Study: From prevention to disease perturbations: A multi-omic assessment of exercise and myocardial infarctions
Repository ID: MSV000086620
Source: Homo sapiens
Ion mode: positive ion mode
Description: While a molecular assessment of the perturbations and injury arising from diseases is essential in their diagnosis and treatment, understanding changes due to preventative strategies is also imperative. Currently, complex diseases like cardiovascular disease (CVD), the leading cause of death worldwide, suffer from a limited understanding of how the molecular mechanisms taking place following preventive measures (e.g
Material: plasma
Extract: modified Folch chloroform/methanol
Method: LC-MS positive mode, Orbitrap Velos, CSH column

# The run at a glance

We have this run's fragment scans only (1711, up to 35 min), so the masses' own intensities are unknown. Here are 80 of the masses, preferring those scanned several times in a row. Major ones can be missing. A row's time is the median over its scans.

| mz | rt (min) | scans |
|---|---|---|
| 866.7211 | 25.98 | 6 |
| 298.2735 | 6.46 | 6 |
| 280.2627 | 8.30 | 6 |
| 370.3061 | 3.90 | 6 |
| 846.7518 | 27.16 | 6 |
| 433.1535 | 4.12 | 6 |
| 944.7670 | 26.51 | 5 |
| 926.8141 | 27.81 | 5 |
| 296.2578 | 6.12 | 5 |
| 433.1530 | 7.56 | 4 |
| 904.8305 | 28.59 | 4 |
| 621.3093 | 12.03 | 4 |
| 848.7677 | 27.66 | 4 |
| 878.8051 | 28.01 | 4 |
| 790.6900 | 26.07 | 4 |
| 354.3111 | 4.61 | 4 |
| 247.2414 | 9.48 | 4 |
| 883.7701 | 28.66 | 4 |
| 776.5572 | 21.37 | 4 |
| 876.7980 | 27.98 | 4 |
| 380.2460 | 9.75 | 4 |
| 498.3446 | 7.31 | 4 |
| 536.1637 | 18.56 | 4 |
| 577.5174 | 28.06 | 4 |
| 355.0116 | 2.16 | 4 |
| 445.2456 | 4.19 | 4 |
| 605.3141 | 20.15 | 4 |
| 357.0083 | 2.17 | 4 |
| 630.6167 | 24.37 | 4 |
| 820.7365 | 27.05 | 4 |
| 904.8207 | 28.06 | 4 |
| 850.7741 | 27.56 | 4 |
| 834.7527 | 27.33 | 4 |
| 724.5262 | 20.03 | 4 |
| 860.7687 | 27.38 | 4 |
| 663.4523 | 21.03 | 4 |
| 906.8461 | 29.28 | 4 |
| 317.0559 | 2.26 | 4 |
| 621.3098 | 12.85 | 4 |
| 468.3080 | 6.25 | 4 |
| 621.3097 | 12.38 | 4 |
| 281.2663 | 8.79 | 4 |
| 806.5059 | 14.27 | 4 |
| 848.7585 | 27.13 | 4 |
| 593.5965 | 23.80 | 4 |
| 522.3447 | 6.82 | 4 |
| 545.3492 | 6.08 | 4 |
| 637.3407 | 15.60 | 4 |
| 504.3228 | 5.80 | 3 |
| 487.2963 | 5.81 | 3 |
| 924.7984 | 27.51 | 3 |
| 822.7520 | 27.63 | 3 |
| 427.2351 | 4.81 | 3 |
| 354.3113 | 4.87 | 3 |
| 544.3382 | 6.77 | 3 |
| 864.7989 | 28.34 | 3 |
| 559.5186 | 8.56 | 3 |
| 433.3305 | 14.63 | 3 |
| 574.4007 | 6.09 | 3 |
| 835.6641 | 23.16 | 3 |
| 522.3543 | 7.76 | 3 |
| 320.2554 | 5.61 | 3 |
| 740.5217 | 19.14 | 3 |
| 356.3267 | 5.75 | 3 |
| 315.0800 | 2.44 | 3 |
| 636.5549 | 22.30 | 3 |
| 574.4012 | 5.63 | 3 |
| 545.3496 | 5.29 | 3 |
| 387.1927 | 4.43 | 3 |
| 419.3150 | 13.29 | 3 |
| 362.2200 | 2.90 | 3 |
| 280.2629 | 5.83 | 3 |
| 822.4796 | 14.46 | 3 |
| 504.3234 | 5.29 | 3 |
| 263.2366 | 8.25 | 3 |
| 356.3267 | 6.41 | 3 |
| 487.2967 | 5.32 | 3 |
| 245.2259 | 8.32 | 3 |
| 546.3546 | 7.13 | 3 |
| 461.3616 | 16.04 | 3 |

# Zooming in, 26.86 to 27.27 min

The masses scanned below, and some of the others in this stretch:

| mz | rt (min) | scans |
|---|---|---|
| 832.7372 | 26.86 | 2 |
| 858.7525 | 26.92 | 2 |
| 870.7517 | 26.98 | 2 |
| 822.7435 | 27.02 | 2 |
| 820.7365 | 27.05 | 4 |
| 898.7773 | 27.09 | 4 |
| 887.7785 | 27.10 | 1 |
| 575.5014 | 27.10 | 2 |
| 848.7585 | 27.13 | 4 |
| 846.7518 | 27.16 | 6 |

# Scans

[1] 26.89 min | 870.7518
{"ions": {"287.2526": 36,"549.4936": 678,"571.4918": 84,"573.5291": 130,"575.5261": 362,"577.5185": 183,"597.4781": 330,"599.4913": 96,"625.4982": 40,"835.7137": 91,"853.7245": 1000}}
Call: Assigned ions: 853.7245 C55H97O6+, 575.5261 C34H71O6+. Ion C55H100NO6+, likely [M+NH4]+ of C55H96O6; structure open. (p = 1.00)

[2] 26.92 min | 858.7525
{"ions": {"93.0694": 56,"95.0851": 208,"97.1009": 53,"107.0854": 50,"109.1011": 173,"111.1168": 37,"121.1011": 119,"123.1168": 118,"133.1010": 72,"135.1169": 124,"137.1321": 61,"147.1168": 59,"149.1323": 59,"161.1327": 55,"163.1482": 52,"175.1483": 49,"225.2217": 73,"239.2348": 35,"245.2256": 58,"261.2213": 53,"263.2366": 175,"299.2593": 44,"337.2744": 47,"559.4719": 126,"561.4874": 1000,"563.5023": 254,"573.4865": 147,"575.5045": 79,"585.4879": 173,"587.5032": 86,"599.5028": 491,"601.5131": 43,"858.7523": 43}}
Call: Peaks explained: 599.5028 C39H67O4+, 561.4874 C36H65O4+. Level 3: TG 51:4 | C54H96O6 | [M+NH4]+. Only the total of carbons and double bonds is known.

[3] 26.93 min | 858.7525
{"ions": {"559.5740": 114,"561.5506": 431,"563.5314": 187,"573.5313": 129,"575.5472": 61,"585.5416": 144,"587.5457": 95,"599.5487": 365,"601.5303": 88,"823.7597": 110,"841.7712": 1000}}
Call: Best ion formula, uncertain: C54H100NO6+.

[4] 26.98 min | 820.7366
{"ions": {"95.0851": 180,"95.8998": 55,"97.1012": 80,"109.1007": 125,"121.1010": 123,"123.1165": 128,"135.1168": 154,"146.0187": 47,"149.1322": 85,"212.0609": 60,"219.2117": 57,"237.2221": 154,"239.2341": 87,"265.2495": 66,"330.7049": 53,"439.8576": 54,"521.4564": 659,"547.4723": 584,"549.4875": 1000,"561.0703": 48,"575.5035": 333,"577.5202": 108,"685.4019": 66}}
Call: Peaks explained: 549.4875 C35H65O4+, 547.4723 C35H63O4+, 521.4564 C33H61O4+. Lipid: TG 48:2 (C51H94O6, [M+NH4]+).

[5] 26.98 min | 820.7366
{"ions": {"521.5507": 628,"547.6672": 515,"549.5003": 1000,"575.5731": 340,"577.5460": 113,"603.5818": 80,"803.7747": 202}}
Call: Best ion formula, uncertain: C51H98NO6+.

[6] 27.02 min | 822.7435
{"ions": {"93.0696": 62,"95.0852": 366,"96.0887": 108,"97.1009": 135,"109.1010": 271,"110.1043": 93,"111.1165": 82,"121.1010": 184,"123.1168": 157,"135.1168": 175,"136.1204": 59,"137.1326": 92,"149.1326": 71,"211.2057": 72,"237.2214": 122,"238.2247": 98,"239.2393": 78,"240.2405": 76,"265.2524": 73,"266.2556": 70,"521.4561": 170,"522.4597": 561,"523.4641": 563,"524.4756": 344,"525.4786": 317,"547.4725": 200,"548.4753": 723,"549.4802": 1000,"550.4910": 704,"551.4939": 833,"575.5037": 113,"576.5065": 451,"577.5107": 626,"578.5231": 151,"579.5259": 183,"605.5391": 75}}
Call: Ion formula C51H98NO6+; adduct and structure open. The selected precursor is its M+2 isotope peak.

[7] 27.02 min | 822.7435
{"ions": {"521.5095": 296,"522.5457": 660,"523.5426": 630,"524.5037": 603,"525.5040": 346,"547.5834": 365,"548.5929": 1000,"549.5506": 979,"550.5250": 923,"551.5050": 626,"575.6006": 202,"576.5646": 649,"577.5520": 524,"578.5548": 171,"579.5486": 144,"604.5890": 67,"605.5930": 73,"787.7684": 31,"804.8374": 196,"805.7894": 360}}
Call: Best ion formula, uncertain: C51H98NO6+. The selected precursor is its M+2 isotope peak.

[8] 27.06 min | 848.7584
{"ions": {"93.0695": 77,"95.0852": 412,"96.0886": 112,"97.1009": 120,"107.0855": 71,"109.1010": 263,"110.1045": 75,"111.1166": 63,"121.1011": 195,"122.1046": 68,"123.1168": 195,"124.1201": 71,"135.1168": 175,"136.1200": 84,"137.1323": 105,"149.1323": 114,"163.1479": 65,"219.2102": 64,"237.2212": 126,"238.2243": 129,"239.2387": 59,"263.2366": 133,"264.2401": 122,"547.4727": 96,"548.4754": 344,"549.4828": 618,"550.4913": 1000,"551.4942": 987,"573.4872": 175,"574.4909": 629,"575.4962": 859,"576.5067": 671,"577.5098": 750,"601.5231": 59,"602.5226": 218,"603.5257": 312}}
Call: Best ion formula, uncertain: C53H100NO6+. The selected precursor is its M+2 isotope peak.

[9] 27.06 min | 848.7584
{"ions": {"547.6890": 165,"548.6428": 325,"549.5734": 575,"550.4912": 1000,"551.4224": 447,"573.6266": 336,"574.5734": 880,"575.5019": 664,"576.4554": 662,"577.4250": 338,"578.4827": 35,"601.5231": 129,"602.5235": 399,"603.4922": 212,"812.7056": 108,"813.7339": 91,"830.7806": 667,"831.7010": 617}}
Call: Best ion formula, uncertain: C53H100NO6+. The selected precursor is its M+2 isotope peak.

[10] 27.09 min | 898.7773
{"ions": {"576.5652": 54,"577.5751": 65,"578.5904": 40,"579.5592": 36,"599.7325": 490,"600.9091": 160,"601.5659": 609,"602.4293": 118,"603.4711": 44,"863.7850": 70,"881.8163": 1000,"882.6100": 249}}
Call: Best ion formula, uncertain: C57H102NO6+. The selected precursor is its M+2 isotope peak.

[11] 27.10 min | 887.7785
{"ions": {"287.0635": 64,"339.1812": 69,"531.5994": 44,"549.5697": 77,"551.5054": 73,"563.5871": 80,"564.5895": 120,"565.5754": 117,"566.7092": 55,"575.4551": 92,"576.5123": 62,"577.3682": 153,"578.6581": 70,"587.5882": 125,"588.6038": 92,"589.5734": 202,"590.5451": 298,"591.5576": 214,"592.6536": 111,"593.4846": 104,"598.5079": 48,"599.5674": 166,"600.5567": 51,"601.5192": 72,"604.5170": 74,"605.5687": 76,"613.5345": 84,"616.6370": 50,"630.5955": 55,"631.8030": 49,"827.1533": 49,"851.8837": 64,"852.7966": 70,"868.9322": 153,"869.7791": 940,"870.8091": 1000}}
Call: Best ion formula, uncertain: C55H103N2O6+. Another ion of the same compound would help confirm this.

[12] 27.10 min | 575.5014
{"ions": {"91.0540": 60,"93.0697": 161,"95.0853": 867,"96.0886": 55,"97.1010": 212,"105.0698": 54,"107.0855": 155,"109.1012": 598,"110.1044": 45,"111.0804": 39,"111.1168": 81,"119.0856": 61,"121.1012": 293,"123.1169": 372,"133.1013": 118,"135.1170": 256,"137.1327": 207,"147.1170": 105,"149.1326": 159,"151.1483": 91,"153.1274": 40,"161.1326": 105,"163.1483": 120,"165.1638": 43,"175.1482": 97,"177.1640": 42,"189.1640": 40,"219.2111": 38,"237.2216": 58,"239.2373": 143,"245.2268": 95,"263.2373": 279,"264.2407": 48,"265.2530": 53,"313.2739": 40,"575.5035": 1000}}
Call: Assigned product ions: 263.2373 C18H31O+, 135.1170 C10H15+, 123.1169 C9H15+, 121.1012 C9H13+, 109.1012 C8H13+, 95.0853 C7H11+. Ion formula C37H67O4+; adduct and structure open. (p = 0.99) Class: Glycerolipids.

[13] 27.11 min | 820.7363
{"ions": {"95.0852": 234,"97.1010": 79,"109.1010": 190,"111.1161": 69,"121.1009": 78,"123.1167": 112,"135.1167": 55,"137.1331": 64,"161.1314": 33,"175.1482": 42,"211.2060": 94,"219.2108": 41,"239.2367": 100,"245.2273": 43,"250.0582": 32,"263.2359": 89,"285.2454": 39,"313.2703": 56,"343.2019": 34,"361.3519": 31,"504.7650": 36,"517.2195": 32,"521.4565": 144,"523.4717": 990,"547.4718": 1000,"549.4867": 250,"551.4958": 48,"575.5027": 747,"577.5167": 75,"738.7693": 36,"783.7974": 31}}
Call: Peaks explained: 575.5027 C37H67O4+, 549.4867 C35H65O4+, 547.4718 C35H63O4+, 523.4717 C33H63O4+. Lipid: TG 48:2 (C51H94O6, [M+NH4]+). Sum composition; the individual chains are not resolved.

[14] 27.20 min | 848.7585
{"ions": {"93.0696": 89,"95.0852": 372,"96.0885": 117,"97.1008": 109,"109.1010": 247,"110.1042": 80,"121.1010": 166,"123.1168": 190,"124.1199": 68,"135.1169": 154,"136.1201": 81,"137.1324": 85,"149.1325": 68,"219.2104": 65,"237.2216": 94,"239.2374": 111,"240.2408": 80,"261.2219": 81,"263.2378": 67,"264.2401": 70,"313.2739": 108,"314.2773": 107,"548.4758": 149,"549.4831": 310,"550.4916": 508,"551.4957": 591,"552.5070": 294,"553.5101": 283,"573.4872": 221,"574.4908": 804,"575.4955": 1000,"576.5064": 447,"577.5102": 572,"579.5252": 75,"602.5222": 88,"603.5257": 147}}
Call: Best ion formula, uncertain: C53H100NO6+. The selected precursor is its M+2 isotope peak.

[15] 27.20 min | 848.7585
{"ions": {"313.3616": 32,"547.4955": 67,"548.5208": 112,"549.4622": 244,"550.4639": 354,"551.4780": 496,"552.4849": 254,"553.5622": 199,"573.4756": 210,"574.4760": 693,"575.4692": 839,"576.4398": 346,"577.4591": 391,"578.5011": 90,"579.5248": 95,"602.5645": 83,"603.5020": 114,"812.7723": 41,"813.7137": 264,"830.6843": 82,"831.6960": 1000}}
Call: Best ion formula, uncertain: C53H100NO6+. The selected precursor is its M+2 isotope peak.

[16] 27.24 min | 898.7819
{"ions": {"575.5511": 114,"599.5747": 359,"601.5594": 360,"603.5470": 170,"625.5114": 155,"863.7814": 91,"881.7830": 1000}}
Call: Ion formula C57H104NO6+; adduct and structure open. (p = 0.96) Class: Glycerolipids. A better scan would help confirm this.

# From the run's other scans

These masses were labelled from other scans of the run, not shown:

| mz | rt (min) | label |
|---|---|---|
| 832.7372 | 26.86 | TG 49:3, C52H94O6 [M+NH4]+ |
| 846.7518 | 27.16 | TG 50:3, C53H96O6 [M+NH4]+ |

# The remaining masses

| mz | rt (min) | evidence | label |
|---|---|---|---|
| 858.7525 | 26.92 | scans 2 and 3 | TG 51:4, C54H96O6 [M+NH4]+ |
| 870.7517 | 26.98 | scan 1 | probably C55H96O6 [M+NH4]+ |
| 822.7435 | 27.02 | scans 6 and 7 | perhaps an isotope peak of C51H98NO6+ |
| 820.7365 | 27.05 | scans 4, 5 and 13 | TG 48:2, C51H94O6 [M+NH4]+ |
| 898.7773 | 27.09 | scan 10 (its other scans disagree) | perhaps an isotope peak of C57H102NO6+ |
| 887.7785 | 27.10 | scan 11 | tentatively C55H103N2O6+ |
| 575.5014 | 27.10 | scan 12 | C37H67O4+ |
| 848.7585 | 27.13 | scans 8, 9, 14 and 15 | perhaps an isotope peak of C53H100NO6+ |